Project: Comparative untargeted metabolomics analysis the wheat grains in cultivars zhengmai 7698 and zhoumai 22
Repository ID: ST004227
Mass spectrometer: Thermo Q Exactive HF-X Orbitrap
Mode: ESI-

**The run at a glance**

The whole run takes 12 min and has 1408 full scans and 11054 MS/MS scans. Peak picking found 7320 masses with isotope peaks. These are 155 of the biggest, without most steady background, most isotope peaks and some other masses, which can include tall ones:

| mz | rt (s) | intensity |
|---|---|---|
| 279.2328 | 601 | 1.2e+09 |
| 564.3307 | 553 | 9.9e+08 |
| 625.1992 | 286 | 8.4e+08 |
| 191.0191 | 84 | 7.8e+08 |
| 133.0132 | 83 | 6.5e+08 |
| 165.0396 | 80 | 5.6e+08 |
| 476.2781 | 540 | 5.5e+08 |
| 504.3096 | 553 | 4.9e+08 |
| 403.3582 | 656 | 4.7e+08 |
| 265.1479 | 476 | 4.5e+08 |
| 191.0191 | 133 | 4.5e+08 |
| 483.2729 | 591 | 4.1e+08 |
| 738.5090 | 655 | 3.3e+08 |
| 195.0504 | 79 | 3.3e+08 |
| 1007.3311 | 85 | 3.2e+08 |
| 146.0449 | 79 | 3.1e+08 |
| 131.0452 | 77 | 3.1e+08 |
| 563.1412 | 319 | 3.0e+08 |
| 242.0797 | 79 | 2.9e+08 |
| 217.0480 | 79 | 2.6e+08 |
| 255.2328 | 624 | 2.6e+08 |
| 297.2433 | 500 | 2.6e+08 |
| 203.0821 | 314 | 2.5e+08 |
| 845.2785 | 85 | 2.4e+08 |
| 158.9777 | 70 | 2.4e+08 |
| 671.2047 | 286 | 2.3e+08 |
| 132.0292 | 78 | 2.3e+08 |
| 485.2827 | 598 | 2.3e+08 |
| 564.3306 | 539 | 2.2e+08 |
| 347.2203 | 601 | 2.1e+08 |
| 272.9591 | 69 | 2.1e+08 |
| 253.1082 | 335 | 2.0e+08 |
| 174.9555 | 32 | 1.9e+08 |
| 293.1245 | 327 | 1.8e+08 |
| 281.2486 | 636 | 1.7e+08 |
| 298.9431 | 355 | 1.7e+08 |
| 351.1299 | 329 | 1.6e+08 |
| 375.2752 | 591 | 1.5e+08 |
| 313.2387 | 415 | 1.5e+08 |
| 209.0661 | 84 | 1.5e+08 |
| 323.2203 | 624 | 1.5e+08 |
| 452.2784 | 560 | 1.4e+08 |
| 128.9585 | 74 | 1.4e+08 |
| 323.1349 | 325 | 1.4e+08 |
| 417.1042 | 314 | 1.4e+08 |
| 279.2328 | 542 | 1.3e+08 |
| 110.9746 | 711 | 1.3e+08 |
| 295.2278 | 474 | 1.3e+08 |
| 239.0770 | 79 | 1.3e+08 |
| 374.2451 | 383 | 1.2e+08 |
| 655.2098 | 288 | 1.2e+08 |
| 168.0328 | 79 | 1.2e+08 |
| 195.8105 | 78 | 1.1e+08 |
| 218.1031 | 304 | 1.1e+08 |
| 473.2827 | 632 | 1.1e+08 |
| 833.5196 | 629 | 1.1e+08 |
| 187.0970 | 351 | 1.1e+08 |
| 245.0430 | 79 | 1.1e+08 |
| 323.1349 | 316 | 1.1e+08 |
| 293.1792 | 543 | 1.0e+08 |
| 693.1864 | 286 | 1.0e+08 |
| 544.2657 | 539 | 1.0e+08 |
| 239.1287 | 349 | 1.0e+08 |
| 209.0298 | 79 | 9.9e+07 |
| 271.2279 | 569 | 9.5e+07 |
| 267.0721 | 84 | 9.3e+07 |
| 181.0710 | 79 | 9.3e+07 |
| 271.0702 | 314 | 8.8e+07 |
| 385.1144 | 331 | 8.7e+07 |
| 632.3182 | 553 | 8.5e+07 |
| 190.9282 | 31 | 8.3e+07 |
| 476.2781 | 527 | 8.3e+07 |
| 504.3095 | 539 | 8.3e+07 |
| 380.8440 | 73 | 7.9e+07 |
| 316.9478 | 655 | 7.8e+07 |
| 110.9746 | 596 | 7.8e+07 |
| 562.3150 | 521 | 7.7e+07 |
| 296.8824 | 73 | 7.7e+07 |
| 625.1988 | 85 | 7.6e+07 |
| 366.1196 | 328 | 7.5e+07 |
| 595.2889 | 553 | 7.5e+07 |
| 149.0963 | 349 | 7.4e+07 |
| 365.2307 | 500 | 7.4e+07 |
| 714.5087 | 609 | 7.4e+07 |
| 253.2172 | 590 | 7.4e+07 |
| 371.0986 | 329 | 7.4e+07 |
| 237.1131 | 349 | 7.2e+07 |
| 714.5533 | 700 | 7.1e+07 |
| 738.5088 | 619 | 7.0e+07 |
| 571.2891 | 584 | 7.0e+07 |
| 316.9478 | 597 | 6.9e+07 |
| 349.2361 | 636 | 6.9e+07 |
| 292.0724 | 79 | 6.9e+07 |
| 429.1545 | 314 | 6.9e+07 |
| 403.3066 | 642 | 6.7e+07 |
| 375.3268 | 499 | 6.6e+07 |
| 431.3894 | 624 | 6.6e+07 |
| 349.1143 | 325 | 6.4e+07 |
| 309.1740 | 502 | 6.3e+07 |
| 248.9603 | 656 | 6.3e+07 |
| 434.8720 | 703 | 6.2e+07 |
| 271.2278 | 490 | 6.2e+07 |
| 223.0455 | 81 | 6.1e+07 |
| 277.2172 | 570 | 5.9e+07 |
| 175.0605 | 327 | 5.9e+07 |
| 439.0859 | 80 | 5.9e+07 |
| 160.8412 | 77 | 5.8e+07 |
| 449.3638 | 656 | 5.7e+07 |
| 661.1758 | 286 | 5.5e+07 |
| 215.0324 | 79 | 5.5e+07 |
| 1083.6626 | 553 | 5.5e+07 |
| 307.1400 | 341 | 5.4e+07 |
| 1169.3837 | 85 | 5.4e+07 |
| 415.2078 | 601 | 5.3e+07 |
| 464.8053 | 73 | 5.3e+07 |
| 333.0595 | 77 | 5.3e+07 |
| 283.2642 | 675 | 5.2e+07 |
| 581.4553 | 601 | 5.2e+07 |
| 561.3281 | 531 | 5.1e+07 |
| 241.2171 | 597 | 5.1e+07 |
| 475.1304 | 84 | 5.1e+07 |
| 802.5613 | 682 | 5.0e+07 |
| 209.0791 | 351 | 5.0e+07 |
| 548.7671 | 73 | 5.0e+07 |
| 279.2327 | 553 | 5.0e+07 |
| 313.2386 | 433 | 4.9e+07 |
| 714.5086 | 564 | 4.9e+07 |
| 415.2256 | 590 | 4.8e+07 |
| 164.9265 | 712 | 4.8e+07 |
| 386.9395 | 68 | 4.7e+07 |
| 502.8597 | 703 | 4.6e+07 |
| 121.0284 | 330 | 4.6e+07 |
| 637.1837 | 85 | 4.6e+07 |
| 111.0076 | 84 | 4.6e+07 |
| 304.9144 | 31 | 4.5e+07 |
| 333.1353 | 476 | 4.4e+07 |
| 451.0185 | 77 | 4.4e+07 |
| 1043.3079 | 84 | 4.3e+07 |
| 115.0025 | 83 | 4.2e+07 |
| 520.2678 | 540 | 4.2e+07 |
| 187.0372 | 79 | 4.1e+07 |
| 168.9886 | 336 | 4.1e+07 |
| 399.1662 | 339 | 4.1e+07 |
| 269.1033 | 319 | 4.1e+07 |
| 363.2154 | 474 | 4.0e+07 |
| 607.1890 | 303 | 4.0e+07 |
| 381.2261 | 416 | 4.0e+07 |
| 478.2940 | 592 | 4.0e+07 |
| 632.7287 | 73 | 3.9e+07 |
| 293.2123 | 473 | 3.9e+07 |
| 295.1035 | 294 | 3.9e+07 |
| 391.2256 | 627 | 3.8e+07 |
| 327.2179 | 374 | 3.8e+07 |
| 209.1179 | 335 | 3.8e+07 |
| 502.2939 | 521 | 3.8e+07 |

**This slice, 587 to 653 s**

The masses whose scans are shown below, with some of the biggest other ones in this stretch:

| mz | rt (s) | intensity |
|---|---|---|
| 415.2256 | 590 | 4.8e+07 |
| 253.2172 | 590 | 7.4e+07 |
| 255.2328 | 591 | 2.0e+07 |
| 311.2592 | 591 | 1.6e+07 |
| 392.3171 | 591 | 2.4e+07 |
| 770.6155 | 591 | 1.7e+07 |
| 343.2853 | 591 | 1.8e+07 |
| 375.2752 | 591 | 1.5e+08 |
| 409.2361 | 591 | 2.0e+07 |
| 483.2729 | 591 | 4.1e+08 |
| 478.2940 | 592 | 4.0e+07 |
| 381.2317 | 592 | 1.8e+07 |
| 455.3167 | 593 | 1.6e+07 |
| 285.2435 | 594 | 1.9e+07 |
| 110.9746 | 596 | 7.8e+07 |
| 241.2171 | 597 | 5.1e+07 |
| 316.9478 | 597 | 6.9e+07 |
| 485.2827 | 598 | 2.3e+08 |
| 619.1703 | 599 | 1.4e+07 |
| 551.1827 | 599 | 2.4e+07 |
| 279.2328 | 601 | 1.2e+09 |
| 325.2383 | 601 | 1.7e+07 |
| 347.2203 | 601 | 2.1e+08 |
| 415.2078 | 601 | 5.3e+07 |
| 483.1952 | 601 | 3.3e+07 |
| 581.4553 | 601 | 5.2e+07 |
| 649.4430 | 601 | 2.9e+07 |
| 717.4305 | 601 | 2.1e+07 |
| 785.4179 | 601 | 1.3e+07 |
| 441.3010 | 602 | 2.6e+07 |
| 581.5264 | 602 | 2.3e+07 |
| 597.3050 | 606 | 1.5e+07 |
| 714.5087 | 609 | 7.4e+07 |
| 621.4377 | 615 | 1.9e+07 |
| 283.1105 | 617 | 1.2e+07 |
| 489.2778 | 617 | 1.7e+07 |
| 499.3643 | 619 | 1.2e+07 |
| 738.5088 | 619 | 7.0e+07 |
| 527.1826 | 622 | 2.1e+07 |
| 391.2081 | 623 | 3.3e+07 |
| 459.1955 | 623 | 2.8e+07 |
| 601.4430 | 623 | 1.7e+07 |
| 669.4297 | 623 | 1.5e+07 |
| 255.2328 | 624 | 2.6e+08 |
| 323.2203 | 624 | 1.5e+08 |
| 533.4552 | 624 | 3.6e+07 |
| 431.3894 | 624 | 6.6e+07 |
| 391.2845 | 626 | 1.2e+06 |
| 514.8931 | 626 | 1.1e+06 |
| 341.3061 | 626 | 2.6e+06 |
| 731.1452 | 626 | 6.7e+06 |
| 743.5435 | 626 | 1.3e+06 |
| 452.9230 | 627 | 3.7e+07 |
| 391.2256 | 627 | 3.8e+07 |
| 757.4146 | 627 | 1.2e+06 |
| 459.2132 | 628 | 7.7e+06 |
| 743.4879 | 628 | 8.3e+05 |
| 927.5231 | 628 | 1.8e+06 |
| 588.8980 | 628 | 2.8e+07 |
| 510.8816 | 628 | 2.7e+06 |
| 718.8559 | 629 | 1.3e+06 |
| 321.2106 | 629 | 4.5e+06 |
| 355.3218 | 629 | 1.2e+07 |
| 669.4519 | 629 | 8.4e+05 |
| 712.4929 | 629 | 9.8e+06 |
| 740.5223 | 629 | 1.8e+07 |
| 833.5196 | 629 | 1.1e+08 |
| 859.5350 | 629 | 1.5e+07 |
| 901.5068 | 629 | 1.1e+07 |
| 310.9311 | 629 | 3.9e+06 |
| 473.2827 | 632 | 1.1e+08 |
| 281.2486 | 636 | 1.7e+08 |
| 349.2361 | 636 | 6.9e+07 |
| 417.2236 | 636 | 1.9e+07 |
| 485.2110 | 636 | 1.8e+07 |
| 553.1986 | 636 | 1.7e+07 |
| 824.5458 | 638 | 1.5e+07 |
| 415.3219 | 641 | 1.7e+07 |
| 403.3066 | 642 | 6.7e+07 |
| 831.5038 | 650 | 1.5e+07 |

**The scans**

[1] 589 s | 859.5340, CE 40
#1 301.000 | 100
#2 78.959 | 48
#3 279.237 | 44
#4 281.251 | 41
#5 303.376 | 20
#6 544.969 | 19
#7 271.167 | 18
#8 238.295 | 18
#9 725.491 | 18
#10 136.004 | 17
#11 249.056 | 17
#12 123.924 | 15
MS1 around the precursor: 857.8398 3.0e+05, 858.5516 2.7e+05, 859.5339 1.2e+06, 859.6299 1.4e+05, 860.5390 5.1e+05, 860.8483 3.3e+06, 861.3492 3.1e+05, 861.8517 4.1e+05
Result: Ion formula probably C45H80O13P-.

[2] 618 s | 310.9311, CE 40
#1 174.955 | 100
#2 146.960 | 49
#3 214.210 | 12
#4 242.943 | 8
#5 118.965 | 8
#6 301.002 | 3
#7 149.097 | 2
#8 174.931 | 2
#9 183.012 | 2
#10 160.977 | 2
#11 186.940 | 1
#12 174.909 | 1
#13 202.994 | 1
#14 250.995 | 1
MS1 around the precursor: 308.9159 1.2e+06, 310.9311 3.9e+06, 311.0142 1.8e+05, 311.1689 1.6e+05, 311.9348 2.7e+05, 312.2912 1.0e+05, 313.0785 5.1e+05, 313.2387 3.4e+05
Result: Likely inorganic or metal-containing ion.

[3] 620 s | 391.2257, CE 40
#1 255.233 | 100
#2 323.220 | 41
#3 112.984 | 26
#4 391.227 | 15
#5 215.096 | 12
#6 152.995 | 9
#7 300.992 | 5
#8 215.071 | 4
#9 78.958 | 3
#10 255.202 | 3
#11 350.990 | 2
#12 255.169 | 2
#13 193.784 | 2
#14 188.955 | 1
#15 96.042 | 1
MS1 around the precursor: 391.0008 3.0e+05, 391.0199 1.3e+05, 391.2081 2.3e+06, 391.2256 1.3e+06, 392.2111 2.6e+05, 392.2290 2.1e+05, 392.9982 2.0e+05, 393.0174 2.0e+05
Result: Composition C19H36O6P-; not identified further. Another ion of the same compound would help confirm this. The spectrum may be mixed.

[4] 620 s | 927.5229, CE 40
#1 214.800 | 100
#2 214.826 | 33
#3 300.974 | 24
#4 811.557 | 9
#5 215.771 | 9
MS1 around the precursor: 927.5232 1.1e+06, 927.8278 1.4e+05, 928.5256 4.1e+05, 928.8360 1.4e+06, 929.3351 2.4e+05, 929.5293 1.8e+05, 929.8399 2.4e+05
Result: Ion formula probably C48H80O15P-. This scan alone may not settle the call. Much of the strong signal is not assigned to this ion.

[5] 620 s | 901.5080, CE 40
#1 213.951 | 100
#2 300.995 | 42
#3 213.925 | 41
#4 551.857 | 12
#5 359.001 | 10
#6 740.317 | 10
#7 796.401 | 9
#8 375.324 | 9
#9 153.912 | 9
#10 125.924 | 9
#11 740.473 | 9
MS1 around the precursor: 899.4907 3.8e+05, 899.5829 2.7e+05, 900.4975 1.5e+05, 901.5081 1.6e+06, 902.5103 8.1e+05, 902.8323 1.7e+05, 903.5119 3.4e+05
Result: [M-H+HCOONa]- of PI 34:2, C43H79O13P. Another ion of the same compound would help confirm this.
Fragment ions: 375.324 C25H43O2-

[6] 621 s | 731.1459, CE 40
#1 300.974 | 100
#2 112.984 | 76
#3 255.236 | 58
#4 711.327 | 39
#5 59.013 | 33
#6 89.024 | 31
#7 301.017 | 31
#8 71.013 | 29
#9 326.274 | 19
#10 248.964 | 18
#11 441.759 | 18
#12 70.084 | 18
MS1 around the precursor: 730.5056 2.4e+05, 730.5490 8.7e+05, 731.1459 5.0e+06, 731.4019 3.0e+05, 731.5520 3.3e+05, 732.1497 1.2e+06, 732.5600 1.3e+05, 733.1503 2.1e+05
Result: Unassigned.

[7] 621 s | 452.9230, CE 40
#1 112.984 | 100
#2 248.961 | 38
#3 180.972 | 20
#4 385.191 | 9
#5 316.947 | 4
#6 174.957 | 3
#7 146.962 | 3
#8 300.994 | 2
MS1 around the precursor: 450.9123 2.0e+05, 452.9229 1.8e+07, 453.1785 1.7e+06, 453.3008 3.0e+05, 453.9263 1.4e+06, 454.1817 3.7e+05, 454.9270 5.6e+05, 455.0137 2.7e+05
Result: Likely inorganic or metal-containing ion.

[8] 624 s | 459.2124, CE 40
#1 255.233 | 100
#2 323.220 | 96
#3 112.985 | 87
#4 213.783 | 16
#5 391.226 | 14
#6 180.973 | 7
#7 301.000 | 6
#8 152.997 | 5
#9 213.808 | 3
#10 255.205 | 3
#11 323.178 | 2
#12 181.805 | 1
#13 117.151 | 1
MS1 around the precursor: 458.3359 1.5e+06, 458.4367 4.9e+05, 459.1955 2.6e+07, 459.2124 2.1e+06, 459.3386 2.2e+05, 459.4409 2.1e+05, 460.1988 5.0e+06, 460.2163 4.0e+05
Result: Ion formula probably C20H37NaO8P-. Another ion of the same compound would help confirm this. The spectrum may be mixed.
Fragment ions: 112.985 C2H2NaO4-; 323.220 C19H31O4-

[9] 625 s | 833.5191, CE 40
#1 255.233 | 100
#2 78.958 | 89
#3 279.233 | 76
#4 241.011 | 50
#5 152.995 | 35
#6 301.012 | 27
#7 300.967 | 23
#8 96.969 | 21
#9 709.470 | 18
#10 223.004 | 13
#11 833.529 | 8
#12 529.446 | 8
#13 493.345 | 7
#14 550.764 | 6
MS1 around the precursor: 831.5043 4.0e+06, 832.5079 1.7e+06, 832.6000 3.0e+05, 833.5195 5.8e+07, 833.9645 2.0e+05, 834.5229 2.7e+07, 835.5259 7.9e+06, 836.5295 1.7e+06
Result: Elutes with scan 5, and together they fit one molecule, C43H79O13P, as [M-H+HCOONa]- there and [M-H]- here. That would make the ion C43H78O13P-.

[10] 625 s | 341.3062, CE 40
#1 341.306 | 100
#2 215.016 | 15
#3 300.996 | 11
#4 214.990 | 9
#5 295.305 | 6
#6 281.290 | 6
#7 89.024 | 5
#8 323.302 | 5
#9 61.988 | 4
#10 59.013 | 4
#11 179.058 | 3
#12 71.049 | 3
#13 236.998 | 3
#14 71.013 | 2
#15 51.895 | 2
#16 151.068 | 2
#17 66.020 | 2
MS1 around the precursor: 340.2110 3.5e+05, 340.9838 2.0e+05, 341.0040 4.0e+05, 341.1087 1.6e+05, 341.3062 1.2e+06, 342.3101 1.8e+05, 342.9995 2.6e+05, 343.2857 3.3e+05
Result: No annotation.

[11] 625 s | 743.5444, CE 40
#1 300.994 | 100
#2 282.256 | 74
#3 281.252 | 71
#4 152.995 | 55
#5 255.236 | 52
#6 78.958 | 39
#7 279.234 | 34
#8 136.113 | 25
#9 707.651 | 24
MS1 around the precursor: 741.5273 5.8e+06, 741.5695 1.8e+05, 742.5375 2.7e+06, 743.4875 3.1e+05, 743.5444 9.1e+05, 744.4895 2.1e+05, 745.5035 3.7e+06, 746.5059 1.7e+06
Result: Ion formula probably C41H77NO8P-. What was isolated is the M+1 isotope of that ion.

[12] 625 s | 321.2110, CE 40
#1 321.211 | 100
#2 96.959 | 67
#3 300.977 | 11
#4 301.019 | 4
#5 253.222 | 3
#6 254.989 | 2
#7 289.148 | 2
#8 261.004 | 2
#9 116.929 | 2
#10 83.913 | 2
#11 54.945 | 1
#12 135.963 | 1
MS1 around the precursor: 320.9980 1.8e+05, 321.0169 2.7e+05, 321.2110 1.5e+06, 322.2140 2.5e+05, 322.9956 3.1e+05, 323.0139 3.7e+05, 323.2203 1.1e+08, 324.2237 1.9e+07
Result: Ranked ion formulas (unconfirmed): C16H33O4S-, score 0.18.

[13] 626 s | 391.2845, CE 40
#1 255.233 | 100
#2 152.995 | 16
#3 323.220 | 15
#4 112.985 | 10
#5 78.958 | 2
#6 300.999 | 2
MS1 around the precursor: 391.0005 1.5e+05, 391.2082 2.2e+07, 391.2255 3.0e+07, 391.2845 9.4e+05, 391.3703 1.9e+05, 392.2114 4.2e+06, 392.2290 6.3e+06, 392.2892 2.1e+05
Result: Composition C24H39O4-; not identified further. Another ion of the same compound would help confirm this. The spectrum may be mixed.

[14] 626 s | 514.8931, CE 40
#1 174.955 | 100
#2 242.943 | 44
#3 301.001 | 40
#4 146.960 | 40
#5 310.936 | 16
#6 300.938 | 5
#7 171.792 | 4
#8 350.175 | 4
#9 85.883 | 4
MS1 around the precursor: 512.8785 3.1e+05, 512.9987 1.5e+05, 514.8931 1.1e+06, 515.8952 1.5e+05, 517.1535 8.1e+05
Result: Likely inorganic or metal-containing ion.

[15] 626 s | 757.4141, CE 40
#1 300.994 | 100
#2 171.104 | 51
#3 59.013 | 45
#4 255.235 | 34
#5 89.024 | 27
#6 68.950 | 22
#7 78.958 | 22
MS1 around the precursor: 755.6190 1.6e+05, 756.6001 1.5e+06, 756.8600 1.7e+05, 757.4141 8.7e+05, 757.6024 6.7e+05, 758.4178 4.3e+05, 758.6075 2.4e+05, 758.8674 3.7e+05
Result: Unassigned.

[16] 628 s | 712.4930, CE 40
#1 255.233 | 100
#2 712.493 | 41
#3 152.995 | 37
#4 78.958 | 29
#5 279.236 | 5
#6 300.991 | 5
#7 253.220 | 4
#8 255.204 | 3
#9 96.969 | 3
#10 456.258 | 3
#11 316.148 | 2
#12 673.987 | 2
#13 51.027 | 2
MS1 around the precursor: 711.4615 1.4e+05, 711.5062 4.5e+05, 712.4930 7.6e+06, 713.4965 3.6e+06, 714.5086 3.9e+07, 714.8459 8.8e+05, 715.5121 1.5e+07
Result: Likely formula C39H72NO8P ([M-H]-, ion C39H71NO8P-).

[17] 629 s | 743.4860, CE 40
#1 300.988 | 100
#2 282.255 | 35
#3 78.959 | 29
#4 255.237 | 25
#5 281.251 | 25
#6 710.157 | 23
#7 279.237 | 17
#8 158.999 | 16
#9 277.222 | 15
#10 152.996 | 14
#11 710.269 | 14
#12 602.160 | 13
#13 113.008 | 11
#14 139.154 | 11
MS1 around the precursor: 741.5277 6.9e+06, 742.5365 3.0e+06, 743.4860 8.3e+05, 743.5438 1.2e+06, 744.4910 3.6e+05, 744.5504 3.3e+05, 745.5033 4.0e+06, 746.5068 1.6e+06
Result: Ion formula probably C40H72O10P-. The spectrum may be mixed.

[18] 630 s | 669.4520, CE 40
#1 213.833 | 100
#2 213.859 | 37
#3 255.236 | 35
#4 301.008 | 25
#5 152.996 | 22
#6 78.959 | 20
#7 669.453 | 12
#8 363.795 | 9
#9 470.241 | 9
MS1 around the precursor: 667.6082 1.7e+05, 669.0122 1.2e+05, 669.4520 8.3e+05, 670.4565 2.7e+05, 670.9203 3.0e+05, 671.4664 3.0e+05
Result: Ion formula probably C37H66O8P-. This scan alone may not settle the call. Much of the strong signal is not assigned to this ion.

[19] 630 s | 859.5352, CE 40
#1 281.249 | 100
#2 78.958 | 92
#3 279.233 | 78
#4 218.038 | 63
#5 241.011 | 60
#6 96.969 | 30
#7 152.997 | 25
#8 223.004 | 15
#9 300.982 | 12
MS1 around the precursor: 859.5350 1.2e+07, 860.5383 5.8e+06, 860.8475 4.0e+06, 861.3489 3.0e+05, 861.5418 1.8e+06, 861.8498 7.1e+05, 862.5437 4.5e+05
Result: The fragments point to phosphatidylinositol: PI 18:1_18:2, C45H81O13P, [M-H]-. Chain lengths come from the fragments; sn-positions and double-bond positions are open.
Fragment ions: 78.958 O3P-; 96.969 H2O4P-

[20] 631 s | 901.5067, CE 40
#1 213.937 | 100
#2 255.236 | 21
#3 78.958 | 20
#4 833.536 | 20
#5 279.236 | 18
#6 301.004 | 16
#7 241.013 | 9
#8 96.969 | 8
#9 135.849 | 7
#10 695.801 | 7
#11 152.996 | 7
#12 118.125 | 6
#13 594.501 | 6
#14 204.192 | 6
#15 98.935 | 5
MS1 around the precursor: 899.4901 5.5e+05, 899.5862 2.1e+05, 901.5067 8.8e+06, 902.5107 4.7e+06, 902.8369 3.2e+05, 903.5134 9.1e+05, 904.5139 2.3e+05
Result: Composition C44H79NaO15P-; not identified further. Another ion of the same compound would help confirm this. Much of the strong signal is not assigned to this ion.

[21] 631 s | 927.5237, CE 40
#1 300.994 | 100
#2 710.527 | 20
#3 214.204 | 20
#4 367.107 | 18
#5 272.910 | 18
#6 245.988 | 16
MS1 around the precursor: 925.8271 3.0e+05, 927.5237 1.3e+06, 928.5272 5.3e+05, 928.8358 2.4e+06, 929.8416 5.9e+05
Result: Appears at about the same time as scan 19, and the two masses fit one molecule, C45H81O13P, as [M-H]- there and [M-H+HCOONa]- here. Without that clue: Ion formula probably C48H80O15P-. This scan alone may not settle the call.
Fragment ions: 300.994 C7H10O11P-; 710.527 C41H74O9-•

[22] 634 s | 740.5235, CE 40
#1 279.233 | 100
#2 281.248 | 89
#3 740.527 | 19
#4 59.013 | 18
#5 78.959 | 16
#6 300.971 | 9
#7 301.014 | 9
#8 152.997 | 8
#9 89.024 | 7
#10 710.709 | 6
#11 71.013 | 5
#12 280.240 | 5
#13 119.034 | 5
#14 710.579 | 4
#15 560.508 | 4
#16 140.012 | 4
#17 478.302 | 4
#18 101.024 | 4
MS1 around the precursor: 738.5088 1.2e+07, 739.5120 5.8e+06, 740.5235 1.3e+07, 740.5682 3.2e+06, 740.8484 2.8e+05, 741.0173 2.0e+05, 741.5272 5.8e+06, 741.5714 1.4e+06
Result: Not annotated.

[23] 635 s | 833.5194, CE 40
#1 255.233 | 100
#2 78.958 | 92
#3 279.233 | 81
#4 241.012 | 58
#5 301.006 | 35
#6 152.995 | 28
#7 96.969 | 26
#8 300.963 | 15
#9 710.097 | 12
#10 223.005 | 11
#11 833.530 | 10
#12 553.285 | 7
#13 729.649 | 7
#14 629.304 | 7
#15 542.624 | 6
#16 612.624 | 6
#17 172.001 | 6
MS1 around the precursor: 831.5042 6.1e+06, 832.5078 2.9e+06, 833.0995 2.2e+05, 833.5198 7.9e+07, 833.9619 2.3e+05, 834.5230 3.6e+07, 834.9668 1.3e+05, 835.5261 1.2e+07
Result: This mass peaks at the same time as that of scan 5, and the two masses fit one molecule, C43H79O13P, as [M-H+HCOONa]- there and [M-H]- here. So this ion is probably C43H78O13P-.

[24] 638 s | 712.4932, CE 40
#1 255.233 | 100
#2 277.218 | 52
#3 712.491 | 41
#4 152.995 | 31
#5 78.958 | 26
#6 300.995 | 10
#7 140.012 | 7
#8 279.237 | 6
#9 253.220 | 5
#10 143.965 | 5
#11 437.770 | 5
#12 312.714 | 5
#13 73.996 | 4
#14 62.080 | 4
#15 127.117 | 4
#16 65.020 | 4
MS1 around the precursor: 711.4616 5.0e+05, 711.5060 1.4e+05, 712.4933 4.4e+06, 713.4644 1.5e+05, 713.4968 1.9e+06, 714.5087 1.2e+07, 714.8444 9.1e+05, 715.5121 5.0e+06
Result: Likely formula C39H72NO8P ([M-H]-, ion C39H71NO8P-).

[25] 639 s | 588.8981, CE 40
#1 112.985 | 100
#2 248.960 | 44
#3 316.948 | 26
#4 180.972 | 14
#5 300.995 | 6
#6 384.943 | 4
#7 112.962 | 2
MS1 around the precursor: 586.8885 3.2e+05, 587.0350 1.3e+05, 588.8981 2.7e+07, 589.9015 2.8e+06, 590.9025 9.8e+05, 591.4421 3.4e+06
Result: Likely inorganic or metal-containing ion.

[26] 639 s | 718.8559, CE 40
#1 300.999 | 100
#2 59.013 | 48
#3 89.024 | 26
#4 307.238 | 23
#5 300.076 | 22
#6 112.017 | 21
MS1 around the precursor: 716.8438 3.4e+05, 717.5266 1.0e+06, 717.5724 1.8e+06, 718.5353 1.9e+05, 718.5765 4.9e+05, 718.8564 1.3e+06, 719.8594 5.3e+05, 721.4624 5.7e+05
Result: No annotation.

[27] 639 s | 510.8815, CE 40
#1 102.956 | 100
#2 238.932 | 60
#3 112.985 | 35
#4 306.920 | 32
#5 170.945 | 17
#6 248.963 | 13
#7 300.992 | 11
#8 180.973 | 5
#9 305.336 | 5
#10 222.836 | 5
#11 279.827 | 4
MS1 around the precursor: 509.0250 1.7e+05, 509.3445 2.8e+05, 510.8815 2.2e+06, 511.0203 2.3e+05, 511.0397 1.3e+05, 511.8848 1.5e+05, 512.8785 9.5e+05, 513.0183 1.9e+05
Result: Likely inorganic or metal-containing ion.

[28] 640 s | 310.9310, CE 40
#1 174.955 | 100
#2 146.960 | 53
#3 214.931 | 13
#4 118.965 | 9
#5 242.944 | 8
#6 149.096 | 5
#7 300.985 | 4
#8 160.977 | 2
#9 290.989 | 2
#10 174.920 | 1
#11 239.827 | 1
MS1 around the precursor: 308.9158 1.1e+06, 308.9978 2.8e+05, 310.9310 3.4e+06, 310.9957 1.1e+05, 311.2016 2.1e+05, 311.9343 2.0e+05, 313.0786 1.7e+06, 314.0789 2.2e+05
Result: Likely inorganic or metal-containing ion.

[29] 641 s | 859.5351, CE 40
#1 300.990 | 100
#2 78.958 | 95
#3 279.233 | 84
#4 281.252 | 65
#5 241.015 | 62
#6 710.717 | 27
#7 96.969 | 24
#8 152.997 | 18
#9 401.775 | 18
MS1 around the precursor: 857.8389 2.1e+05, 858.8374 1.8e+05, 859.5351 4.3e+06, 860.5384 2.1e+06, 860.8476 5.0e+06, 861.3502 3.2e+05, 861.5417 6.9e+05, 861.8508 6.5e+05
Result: Composition C45H80O13P-; not identified further.

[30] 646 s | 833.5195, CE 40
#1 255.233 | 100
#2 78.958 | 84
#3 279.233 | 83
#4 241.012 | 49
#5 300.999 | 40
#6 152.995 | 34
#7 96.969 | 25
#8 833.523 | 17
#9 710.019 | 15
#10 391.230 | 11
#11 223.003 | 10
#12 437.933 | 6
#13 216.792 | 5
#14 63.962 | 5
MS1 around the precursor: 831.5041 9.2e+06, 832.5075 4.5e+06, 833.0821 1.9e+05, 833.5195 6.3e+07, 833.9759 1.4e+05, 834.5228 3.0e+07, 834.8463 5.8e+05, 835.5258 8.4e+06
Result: This mass peaks at the same time as that of scan 5, and together they fit one molecule, C43H79O13P, as [M-H+HCOONa]- there and [M-H]- here. That would make the ion C43H78O13P-.

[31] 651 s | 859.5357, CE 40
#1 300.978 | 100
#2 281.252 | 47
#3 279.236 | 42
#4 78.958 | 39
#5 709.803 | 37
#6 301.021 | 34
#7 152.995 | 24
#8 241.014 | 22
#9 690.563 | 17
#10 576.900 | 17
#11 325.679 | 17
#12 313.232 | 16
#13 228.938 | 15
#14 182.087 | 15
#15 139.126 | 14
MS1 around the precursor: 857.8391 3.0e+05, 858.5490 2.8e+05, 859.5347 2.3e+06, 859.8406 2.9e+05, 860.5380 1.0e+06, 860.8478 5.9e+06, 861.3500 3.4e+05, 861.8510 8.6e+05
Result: Composition C45H80O13P-; not identified further.

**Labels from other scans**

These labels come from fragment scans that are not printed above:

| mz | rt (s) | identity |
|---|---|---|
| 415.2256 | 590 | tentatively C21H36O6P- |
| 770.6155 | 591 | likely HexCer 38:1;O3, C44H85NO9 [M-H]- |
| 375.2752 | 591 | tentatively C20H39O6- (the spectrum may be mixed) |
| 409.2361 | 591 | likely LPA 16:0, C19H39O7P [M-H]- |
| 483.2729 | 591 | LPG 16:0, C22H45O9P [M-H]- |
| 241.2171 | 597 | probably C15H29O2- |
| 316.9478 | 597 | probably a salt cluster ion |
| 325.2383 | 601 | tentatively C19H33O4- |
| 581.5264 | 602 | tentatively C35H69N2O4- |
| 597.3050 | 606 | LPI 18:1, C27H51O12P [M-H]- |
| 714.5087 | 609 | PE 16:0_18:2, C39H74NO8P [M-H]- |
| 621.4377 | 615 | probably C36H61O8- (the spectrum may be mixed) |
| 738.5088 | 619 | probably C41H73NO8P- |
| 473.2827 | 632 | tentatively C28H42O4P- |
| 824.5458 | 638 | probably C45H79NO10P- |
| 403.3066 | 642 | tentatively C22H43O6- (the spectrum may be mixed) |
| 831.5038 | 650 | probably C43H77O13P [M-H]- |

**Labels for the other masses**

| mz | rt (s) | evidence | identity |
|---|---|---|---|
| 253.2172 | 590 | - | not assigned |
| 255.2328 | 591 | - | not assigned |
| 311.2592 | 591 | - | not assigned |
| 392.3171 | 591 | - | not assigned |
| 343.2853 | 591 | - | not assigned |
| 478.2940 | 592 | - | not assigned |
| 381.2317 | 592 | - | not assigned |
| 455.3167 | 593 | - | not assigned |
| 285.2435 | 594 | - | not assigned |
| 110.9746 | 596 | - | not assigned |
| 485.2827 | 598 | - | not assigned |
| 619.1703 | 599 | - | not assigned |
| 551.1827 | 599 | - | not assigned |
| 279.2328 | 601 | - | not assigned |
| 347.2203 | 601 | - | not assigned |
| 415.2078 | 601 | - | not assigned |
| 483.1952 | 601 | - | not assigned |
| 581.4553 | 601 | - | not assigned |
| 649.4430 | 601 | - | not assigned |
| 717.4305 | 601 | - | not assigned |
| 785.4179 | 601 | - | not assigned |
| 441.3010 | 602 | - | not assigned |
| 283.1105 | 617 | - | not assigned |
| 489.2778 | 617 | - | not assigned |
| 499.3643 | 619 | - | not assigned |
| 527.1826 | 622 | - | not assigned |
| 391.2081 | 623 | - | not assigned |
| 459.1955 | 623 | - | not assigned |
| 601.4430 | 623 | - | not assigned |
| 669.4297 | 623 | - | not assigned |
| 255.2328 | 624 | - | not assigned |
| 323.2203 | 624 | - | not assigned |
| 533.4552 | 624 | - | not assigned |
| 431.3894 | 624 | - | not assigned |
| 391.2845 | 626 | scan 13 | probably C24H39O4- (the spectrum may be mixed) |
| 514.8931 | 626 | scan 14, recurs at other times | probably an inorganic or metal-containing ion (perhaps background, or a peak's tail) |
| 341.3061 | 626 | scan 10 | not assigned |
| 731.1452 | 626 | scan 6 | not assigned |
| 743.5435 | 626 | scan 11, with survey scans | probably an isotope peak of 740.5223 |
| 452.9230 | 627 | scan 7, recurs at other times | probably an inorganic or metal-containing ion (perhaps background, or a peak's tail) |
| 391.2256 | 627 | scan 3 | probably C19H36O6P- (the spectrum may be mixed) |
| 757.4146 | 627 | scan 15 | not assigned |
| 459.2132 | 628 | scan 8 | tentatively C20H37NaO8P- (the spectrum may be mixed) |
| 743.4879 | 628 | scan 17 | tentatively C40H72O10P- (the spectrum may be mixed) |
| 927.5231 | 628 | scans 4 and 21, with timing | tentatively C48H80O15P- (the spectrum may be mixed), though it may just be [M-H+HCOONa]- of the molecule that gives 859.5350 (PI 18:1_18:2) |
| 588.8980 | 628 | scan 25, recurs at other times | probably an inorganic or metal-containing ion (perhaps background, or a peak's tail) |
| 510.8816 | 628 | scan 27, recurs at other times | probably an inorganic or metal-containing ion (perhaps background, or a peak's tail) |
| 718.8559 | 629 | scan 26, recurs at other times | not assigned (perhaps background, or a peak's tail) |
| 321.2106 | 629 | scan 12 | not assigned |
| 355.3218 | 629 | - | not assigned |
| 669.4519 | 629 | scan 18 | tentatively C37H66O8P- (the spectrum may be mixed) |
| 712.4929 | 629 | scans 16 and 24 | probably C39H72NO8P [M-H]- |
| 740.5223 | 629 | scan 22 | not assigned |
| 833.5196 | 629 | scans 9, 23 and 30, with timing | probably [M-H]- of the molecule that gives 901.5068 (likely PI 34:2) |
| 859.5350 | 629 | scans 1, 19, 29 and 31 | PI 18:1_18:2, C45H81O13P [M-H]- |
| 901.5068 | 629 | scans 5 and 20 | likely PI 34:2, C43H79O13P [M-H+HCOONa]- |
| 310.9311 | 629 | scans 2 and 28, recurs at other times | probably an inorganic or metal-containing ion (perhaps background, or a peak's tail) |
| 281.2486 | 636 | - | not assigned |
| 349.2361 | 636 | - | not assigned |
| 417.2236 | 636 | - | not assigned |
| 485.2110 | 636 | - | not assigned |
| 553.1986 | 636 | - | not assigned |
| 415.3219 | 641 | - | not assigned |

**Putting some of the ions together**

- At 629 s, 2 masses probably come from one molecule, likely PI 34:2 (C43H79O13P): 901.5068 [M-H+HCOONa]- and 833.5196 [M-H]-.